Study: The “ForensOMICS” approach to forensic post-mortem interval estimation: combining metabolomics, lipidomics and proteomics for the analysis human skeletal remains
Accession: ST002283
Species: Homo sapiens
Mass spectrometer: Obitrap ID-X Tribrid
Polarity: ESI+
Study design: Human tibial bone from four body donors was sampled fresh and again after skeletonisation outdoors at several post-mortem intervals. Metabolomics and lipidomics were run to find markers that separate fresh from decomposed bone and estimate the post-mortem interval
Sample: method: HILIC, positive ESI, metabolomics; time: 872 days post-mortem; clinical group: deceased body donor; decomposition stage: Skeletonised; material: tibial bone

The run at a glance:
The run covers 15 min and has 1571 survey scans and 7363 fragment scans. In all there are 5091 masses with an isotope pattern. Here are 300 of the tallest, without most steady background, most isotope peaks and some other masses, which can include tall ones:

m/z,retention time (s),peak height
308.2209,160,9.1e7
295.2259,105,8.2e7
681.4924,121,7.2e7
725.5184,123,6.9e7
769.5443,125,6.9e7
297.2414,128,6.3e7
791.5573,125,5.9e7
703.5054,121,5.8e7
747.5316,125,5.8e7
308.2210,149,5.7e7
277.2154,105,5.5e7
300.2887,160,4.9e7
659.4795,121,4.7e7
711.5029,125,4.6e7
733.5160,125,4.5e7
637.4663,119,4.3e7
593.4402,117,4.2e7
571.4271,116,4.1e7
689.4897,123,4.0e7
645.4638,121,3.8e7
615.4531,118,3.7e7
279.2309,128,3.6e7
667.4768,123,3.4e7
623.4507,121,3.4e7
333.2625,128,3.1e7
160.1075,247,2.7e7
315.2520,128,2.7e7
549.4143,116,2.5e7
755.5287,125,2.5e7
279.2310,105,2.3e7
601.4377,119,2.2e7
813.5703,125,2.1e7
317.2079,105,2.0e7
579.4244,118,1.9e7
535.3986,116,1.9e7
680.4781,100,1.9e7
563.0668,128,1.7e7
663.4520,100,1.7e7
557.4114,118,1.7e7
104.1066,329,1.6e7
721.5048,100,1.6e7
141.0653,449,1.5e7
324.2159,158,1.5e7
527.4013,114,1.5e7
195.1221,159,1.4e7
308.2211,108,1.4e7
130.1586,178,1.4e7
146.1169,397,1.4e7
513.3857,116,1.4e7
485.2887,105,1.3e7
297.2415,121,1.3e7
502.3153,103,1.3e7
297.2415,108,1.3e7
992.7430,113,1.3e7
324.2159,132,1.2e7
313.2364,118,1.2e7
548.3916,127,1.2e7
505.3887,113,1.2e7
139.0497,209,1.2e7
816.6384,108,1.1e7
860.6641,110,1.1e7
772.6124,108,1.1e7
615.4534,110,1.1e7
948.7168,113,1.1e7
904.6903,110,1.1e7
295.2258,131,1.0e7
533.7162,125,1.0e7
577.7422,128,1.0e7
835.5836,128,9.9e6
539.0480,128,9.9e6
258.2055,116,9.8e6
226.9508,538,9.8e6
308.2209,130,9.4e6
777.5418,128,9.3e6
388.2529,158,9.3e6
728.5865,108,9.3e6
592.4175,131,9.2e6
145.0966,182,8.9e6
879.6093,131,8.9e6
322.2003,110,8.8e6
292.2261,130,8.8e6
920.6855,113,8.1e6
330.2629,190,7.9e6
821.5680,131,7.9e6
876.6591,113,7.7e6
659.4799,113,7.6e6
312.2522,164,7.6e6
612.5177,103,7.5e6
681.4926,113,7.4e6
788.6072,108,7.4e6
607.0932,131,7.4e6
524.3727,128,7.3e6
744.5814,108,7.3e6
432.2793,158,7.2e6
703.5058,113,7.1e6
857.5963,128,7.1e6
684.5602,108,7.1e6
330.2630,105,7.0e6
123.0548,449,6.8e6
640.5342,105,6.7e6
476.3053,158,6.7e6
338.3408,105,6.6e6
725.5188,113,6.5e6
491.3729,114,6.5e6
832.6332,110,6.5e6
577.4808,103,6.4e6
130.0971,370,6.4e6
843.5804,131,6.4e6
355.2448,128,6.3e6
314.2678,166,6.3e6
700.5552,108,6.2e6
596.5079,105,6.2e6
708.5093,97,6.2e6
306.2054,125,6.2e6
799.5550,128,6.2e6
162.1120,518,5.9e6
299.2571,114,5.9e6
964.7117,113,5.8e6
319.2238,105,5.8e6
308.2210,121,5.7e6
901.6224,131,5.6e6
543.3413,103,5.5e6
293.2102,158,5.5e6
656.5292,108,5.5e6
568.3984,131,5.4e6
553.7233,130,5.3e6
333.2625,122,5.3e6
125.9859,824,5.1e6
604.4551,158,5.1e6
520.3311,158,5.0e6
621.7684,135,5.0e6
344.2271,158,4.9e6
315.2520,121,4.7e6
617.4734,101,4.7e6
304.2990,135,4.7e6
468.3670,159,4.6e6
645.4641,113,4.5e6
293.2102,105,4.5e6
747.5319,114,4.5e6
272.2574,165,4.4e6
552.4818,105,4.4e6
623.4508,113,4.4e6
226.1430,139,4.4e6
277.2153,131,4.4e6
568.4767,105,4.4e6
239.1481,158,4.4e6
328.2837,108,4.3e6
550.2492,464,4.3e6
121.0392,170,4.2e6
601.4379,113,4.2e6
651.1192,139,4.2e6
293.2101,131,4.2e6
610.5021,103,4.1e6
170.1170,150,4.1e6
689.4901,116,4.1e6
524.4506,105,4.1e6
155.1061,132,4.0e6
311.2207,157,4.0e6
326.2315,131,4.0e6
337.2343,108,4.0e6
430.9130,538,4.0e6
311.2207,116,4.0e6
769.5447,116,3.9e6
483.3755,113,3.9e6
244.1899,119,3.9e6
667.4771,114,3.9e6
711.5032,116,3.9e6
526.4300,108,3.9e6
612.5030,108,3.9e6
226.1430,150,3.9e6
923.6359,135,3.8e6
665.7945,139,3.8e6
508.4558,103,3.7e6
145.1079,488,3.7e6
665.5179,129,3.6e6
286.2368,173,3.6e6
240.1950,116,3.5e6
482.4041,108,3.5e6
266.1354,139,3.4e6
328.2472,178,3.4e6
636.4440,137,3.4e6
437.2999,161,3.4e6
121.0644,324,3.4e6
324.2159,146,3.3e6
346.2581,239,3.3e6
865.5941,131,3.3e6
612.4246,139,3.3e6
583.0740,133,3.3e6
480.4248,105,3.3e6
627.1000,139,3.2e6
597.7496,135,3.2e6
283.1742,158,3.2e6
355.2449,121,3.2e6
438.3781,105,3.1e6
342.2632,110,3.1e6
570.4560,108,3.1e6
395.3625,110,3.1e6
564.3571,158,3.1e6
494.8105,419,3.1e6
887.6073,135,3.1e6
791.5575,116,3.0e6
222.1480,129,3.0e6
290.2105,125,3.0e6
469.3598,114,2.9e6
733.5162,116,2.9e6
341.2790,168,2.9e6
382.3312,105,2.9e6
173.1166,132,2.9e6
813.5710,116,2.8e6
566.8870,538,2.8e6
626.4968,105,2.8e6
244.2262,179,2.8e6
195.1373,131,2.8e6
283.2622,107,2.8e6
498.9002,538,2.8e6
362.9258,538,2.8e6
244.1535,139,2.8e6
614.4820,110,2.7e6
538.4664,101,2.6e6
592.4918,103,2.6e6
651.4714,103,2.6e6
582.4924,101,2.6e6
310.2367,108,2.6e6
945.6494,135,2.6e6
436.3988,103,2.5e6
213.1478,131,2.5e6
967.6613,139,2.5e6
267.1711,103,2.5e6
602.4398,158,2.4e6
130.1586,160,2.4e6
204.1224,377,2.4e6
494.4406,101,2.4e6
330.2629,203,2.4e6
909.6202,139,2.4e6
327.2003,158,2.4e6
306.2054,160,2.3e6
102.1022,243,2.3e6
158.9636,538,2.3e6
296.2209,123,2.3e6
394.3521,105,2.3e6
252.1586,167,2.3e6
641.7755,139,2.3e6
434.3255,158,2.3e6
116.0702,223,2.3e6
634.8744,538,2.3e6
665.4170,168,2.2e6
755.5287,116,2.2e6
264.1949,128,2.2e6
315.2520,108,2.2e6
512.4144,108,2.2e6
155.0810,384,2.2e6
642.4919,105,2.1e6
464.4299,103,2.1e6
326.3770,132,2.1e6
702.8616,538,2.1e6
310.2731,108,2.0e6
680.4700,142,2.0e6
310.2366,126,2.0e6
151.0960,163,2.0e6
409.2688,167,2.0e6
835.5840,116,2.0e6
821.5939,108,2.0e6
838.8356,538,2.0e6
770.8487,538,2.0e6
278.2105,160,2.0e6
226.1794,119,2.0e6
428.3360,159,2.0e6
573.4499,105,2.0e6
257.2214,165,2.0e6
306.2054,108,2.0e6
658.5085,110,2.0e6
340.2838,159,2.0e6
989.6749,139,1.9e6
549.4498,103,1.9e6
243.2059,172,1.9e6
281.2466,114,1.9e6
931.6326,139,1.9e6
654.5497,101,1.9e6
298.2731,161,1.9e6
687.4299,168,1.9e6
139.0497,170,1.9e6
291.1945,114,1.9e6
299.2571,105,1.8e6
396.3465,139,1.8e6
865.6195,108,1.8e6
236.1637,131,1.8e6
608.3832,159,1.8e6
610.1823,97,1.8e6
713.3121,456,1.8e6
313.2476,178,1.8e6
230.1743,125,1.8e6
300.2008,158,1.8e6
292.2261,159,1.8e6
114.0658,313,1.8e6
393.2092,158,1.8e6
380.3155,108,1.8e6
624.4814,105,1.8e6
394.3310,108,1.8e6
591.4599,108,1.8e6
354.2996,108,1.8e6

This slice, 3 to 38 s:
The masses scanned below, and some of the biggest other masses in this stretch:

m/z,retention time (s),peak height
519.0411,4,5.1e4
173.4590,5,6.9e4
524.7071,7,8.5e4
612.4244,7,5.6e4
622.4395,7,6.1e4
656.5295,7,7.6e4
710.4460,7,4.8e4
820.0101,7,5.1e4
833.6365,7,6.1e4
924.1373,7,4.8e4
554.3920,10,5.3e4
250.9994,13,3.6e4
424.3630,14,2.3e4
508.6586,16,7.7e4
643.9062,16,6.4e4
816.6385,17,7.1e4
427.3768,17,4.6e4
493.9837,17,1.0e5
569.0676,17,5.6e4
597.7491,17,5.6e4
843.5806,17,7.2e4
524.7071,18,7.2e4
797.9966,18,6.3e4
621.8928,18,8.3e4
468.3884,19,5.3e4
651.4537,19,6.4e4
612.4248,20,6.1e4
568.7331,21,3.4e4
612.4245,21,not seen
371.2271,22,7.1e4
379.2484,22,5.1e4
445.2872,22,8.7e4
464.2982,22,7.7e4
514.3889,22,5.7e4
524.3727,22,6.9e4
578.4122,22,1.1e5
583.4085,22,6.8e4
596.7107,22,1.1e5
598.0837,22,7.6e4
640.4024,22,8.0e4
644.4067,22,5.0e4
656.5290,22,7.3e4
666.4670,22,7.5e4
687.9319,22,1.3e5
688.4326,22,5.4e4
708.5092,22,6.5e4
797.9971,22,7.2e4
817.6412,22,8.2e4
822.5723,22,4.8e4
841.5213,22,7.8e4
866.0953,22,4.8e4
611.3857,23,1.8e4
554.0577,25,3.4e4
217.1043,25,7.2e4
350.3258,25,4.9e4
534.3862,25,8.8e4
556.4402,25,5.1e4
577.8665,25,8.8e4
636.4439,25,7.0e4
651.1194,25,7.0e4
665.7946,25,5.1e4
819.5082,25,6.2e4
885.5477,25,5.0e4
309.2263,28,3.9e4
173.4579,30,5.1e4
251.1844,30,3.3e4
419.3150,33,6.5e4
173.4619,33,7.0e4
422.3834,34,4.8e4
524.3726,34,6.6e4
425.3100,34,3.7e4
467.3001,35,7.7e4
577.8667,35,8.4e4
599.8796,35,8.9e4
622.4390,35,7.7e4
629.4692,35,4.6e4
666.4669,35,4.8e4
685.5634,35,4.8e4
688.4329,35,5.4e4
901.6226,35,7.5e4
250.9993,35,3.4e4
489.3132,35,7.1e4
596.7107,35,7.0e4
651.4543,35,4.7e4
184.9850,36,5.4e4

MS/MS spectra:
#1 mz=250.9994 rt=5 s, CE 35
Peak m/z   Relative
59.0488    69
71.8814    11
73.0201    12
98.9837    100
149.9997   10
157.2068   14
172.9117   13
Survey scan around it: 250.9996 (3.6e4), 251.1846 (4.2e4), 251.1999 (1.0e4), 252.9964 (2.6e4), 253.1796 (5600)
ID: Likely Bis-(1-chloro-2-propyl) phosphate, CC(CCl)OP(=O)(O)OC(C)CCl (C6H13Cl2O4P, [M+H]+). The spectrum may be mixed.
Structure candidates for C6H13Cl2O4P [M+H]+, most likely first: Bis-(1-chloro-2-propyl) phosphate, CC(CCl)OP(=O)(O)OC(C)CCl 70%; none of these 30%
Annotated peaks: 59.0488 C3H7O+

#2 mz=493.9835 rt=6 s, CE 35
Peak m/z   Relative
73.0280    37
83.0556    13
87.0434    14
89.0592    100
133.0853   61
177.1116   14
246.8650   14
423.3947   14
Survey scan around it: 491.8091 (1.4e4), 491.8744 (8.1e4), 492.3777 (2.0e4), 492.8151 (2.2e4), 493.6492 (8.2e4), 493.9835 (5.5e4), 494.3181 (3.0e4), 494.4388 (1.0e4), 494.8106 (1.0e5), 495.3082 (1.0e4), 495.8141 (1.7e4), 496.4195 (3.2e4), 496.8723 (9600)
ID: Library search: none. No confident formula. The spectrum may be mixed.

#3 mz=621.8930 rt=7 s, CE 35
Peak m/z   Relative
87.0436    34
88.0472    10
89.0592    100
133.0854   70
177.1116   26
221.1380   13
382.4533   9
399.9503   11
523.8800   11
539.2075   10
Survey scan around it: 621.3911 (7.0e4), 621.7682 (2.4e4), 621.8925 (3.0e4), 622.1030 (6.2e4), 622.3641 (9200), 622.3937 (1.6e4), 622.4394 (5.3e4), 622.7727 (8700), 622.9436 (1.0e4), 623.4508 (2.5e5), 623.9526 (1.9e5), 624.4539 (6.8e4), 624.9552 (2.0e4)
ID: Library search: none. No confident formula. The spectrum may be mixed.

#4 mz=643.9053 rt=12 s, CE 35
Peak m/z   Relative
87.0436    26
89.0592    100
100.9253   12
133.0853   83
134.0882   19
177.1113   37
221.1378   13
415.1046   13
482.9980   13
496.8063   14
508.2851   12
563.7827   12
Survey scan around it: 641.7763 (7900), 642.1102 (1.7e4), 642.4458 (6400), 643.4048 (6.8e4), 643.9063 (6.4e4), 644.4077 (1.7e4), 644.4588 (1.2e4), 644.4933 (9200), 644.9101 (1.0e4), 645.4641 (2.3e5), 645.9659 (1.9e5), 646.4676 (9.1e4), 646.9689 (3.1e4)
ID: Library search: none. No confident formula. The spectrum may be mixed.

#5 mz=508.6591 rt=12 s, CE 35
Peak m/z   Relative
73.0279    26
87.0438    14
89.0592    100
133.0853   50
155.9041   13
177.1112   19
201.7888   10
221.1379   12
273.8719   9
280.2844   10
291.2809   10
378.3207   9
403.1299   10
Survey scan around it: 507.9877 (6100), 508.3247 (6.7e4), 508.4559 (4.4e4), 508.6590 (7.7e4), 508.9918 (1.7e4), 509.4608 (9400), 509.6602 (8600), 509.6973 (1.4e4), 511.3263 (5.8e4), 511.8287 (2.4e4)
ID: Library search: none. No confident formula. The spectrum may be mixed.

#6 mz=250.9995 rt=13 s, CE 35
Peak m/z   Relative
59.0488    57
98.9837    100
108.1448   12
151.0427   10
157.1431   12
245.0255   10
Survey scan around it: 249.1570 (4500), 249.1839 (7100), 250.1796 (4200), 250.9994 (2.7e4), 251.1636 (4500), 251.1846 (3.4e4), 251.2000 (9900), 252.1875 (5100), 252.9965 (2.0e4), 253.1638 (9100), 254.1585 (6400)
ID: Likely Bis-(1-chloro-2-propyl) phosphate, CC(CCl)OP(=O)(O)OC(C)CCl (C6H13Cl2O4P, [M+H]+). The spectrum may be mixed.
Structure candidates for C6H13Cl2O4P [M+H]+, most likely first: Bis-(1-chloro-2-propyl) phosphate, CC(CCl)OP(=O)(O)OC(C)CCl 70%; none of these 30%
Annotated peaks: 59.0488 C3H7O+

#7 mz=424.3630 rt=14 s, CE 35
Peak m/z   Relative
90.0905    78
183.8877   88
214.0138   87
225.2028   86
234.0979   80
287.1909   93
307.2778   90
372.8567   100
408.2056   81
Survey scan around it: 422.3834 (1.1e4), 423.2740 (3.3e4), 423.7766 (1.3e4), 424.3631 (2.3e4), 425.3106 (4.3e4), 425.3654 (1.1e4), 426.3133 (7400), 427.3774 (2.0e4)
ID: Ion formula probably C22H50NO6+. A better scan would help confirm this. Some main peaks are unassigned, so the spectrum may be mixed.

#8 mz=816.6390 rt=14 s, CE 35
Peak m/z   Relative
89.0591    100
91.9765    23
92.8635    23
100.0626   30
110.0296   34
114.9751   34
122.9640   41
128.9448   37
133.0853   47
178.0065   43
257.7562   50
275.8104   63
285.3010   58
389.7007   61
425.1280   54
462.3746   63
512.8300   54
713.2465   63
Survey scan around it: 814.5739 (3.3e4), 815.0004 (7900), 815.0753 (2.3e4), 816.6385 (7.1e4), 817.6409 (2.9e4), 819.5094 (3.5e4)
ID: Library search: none. No confident formula.

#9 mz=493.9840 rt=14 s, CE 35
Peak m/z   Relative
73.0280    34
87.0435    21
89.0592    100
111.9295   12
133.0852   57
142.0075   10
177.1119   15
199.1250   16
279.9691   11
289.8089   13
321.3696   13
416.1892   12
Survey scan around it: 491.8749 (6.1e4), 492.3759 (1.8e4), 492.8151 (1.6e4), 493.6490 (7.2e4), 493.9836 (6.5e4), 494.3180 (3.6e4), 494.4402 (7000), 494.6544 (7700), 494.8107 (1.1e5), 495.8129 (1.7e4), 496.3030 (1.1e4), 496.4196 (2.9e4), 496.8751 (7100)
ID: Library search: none. No confident formula. The spectrum may be mixed.

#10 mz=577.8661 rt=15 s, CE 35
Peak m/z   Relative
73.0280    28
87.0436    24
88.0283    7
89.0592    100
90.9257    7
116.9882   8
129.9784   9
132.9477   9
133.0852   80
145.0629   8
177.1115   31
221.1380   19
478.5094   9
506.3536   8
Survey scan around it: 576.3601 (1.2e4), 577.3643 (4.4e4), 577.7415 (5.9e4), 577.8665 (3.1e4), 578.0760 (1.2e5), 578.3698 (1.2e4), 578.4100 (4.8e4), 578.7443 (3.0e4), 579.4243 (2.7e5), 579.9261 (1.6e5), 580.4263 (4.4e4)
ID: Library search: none. No confident formula. The spectrum may be mixed.

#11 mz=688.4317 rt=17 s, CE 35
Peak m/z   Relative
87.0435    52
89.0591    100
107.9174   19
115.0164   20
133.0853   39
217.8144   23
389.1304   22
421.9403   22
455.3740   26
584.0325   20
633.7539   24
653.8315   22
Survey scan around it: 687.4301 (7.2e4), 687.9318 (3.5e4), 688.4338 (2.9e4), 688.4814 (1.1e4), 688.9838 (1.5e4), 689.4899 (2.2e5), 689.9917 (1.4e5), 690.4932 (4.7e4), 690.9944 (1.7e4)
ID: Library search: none. No confident formula. The spectrum may be mixed.

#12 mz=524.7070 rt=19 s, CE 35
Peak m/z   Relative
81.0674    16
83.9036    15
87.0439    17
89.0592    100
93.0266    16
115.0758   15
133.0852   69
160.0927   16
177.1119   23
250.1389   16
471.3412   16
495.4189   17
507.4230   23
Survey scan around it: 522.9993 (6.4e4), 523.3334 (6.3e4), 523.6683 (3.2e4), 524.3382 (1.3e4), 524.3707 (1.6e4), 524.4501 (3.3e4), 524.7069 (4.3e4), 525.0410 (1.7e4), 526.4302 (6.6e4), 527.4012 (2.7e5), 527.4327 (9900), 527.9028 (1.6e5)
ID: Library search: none. No confident formula. The spectrum may be mixed.

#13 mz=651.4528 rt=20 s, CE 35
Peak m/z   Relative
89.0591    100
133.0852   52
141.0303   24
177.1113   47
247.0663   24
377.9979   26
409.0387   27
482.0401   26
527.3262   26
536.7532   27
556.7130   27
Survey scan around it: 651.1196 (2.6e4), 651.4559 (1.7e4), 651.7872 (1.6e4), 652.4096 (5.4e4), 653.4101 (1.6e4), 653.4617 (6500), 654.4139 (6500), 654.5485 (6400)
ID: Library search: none. No confident formula. The spectrum may be mixed.

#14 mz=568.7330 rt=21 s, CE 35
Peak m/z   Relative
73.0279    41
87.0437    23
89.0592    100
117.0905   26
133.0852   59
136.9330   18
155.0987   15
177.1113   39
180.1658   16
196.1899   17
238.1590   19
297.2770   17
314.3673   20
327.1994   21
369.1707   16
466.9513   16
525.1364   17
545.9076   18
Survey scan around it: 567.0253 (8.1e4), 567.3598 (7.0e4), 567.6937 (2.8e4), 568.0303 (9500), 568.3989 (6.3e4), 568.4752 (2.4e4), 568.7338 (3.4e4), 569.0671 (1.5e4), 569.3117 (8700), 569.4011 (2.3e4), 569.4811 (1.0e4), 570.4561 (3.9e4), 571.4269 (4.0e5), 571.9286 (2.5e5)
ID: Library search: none. No confident formula. The spectrum may be mixed.

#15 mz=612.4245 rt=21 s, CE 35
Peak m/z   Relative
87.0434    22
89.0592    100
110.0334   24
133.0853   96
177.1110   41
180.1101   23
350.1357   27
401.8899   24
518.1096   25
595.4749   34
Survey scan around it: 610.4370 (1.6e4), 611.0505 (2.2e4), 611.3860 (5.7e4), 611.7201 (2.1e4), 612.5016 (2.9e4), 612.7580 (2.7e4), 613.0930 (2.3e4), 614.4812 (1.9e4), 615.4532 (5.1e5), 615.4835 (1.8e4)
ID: Ion formula probably C37H58NO6+.
Annotated peaks: 87.0434 C4H7O2+

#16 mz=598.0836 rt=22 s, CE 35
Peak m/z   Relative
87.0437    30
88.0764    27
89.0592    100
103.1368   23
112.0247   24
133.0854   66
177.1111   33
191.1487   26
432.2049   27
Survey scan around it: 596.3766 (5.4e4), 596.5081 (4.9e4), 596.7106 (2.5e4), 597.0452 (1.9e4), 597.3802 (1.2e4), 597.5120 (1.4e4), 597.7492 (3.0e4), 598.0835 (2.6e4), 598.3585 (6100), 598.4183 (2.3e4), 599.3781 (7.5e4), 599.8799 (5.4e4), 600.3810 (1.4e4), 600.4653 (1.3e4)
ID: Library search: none. No confident formula. The spectrum may be mixed.

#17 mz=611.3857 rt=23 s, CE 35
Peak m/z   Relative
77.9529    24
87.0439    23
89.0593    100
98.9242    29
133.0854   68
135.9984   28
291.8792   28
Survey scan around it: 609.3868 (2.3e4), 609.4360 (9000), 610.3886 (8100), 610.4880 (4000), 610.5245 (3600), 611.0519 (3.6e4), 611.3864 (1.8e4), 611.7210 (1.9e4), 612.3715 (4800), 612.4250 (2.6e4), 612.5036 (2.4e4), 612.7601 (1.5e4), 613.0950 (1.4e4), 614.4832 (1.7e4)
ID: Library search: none. No confident formula. The spectrum may be mixed.

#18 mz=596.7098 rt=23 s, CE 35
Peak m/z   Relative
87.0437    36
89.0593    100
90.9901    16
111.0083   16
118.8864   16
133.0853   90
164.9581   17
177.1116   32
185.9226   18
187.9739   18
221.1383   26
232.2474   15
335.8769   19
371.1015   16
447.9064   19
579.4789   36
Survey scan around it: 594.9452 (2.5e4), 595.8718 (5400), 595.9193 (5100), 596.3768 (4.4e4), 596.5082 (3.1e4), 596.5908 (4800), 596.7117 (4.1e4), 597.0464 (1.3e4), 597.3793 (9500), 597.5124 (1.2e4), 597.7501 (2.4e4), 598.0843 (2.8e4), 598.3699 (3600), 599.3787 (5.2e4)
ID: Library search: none. No confident formula. The spectrum may be mixed.

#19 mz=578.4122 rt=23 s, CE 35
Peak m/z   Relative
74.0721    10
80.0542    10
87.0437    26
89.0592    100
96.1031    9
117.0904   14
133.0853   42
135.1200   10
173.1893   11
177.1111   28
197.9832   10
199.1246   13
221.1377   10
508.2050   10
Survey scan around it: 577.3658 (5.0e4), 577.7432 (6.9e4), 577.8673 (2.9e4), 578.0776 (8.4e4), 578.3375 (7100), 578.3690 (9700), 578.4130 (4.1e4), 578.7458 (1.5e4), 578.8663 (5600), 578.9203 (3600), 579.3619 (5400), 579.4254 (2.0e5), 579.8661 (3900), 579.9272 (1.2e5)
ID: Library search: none. No confident formula. The spectrum may be mixed.

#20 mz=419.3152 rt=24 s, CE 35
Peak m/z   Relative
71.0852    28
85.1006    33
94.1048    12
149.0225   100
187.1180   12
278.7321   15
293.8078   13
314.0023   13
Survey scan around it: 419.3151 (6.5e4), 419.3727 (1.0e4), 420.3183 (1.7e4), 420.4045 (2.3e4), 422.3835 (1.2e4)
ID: Likely Diisononyl phthalate, CC(C)CCCCCCOC(=O)c1ccccc1C(=O)OCCCCCCC(C)C or a close isomer (C26H42O4, [M+H]+). Likely class: Benzene and substituted derivatives.
Structure candidates for C26H42O4 [M+H]+, most likely first: Diisononyl phthalate, CC(C)CCCCCCOC(=O)c1ccccc1C(=O)OCCCCCCC(C)C 33%; Bis(3,5,5-trimethylhexyl) phthalate, CC(CCOC(=O)c1ccccc1C(=O)OCCC(C)CC(C)(C)C)CC(C)(C)C 9%; bis(2,4-dimethylheptyl) benzene-1,2-dicarboxylate, CCCC(C)CC(C)COC(=O)c1ccccc1C(=O)OCC(C)CC(C)CCC 5%; Dinonyl phthalate, CCCCCCCCCOC(=O)c1ccccc1C(=O)OCCCCCCCCC 4%; none of these 49%
Annotated peaks: 71.0852 C5H11+; 85.1006 C6H13+; 149.0225 C8H5O3+

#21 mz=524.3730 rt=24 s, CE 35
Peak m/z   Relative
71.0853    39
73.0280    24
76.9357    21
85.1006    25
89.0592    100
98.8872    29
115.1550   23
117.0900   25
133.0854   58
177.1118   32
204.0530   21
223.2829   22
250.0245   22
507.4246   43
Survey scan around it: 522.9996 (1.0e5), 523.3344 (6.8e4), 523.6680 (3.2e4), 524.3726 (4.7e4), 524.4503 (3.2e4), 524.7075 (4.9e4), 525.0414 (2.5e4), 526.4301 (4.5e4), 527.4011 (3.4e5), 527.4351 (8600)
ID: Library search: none. No confident formula. The spectrum may be mixed.

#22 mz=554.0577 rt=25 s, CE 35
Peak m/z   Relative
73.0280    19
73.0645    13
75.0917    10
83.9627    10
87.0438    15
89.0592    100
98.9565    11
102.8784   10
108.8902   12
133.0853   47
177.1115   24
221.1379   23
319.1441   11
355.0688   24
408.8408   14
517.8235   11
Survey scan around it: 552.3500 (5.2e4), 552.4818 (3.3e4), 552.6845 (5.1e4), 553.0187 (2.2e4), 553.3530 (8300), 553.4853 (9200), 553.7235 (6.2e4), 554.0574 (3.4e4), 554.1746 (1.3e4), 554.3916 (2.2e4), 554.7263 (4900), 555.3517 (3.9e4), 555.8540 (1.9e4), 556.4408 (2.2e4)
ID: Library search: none. No confident formula. The spectrum may be mixed.

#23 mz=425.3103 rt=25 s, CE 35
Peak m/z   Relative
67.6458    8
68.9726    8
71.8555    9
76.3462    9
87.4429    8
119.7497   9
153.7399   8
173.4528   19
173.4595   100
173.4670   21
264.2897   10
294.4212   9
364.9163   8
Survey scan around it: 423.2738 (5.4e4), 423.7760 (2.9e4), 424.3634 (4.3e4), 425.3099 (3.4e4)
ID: Ion formula probably C21H45O8+. A better scan would help confirm this. Some main peaks are unassigned, so the spectrum may be mixed.

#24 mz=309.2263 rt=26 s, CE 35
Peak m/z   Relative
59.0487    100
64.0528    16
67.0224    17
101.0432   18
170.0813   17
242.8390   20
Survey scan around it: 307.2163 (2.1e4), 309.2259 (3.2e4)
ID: [M+H]+ of C15H32O6; best candidate, uncertain: PPG (5), CC(O)COC(C)COC(C)COC(C)COC(C)CO.
Structure candidates for C15H32O6 [M+H]+, most likely first: PPG (5), CC(O)COC(C)COC(C)COC(C)COC(C)CO 57%; none of these 43%
Annotated peaks: 59.0487 C3H7O+

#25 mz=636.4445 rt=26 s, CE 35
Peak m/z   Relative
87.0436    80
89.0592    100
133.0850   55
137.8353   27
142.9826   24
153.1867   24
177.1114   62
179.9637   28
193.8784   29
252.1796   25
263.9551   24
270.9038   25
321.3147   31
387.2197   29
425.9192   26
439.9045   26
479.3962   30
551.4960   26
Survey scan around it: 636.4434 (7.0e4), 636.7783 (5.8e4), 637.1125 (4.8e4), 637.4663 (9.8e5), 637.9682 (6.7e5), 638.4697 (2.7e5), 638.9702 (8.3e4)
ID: Ion formula probably C36H62NO8+. A better scan would help confirm this.

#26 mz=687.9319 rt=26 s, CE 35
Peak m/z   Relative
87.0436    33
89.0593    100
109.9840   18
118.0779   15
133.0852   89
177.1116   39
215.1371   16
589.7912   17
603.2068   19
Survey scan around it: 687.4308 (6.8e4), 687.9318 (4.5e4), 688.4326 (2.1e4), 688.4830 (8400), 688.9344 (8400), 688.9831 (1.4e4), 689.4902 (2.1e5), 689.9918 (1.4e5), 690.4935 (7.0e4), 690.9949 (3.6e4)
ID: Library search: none. No confident formula. The spectrum may be mixed.

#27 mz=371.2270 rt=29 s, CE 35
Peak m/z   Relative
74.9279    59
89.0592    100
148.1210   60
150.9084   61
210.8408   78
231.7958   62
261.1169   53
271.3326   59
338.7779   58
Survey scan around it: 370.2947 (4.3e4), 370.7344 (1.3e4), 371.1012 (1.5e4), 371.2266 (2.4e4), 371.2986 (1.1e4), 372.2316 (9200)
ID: Ion formula probably C16H35O9+. Possibly formed in the source. Some main peaks are unassigned, so the spectrum may be mixed. The spectrum may be mixed.

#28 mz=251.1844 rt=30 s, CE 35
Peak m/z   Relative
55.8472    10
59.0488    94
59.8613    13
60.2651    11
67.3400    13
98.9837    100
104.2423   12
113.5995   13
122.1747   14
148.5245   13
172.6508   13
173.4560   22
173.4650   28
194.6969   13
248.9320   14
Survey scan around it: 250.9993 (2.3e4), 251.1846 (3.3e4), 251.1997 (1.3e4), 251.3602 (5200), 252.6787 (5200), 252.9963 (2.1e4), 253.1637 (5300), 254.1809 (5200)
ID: Ion formula probably C12H27O5+. A better scan would help confirm this. Some main peaks are unassigned, so the spectrum may be mixed. The spectrum may be mixed.

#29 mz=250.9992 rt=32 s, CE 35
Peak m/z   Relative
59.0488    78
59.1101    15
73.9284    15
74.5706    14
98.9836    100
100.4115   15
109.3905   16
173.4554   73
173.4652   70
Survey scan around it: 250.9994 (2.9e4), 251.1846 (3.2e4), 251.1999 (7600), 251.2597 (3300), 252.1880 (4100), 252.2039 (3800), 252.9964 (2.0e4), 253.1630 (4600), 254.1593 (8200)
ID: Likely Bis-(1-chloro-2-propyl) phosphate, CC(CCl)OP(=O)(O)OC(C)CCl (C6H13Cl2O4P, [M+H]+). Some main peaks are unassigned, so the spectrum may be mixed. The spectrum may be mixed.

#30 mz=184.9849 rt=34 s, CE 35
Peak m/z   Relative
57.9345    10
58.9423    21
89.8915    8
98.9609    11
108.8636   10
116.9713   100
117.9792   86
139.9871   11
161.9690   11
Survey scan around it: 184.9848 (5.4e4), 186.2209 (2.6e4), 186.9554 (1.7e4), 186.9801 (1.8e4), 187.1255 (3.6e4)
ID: Likely inorganic or metal-containing ion.

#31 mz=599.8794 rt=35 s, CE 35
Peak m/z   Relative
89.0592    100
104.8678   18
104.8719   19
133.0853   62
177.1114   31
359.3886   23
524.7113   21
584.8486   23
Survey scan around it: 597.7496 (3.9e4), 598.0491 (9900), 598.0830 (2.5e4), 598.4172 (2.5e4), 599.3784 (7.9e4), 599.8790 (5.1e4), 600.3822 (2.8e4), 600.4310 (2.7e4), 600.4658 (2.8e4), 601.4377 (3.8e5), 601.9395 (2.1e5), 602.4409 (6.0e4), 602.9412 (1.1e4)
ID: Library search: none. No confident formula. The spectrum may be mixed.

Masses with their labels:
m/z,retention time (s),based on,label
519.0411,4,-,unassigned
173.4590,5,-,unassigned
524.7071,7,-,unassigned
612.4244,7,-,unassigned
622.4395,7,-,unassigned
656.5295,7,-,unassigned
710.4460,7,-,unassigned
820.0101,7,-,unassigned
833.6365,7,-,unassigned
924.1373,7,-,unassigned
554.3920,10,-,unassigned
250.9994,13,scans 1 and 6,"likely Bis-(1-chloro-2-propyl) phosphate, C6H13Cl2O4P [M+H]+ (the spectrum may be mixed), usually a lab contaminant"
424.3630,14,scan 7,tentatively C22H50NO6+ (the spectrum may be mixed)
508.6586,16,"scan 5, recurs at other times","unassigned (perhaps background, or a peak's tail)"
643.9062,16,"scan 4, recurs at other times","unassigned (perhaps background, or a peak's tail)"
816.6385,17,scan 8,unassigned
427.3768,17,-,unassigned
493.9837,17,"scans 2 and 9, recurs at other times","unassigned (perhaps background, or a peak's tail)"
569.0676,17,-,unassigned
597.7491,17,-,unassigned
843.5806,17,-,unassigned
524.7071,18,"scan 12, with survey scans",probably an isotope peak of 524.3727
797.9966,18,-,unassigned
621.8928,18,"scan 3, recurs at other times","unassigned (perhaps background, or a peak's tail)"
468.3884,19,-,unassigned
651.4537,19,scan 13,unassigned
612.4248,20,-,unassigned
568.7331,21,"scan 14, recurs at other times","unassigned (perhaps background, or a peak's tail)"
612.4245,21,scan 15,"tentatively C37H58NO6+ (not in the survey scan, so doubtful)"
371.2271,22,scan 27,tentatively C16H35O9+ (the spectrum may be mixed)
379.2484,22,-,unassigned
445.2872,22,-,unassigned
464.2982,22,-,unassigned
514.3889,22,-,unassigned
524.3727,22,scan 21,unassigned
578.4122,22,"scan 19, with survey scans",probably an isotope peak of 578.0767
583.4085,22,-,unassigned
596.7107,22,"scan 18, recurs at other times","unassigned (perhaps background, or a peak's tail)"
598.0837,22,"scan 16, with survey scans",probably an isotope peak of 597.7491
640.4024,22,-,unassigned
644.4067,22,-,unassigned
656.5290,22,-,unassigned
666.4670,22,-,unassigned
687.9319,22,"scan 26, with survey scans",probably an isotope peak of 687.4301
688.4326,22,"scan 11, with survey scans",probably an isotope peak of 687.4301
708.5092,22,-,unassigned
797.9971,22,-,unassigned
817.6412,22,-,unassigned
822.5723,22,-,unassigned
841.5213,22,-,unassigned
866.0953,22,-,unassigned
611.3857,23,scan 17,unassigned
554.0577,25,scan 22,unassigned
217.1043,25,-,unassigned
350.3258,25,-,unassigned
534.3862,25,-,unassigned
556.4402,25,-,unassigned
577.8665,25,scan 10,unassigned
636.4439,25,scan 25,tentatively C36H62NO8+
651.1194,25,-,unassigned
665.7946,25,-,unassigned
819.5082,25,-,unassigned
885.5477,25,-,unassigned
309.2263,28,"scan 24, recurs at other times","tentatively PPG (5), C15H32O6 [M+H]+, usually a lab contaminant (perhaps background, or a peak's tail)"
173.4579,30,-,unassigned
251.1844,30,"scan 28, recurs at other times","tentatively C12H27O5+ (the spectrum may be mixed) (perhaps background, or a peak's tail)"
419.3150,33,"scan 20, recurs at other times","likely Diisononyl phthalate or an isomer, C26H42O4 [M+H]+, usually a lab contaminant (perhaps background, or a peak's tail)"
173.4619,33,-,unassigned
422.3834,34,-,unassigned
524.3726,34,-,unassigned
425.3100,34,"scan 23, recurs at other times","tentatively C21H45O8+ (the spectrum may be mixed) (perhaps background, or a peak's tail)"
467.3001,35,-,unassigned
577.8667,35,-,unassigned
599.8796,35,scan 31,unassigned
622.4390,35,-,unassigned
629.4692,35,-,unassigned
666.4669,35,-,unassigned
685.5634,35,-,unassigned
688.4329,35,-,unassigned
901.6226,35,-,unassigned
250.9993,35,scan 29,"likely Bis-(1-chloro-2-propyl) phosphate, C6H13Cl2O4P [M+H]+ (the spectrum may be mixed), usually a lab contaminant"
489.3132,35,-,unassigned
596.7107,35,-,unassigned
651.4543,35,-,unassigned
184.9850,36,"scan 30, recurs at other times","probably an inorganic or metal-containing ion (perhaps background, or a peak's tail)"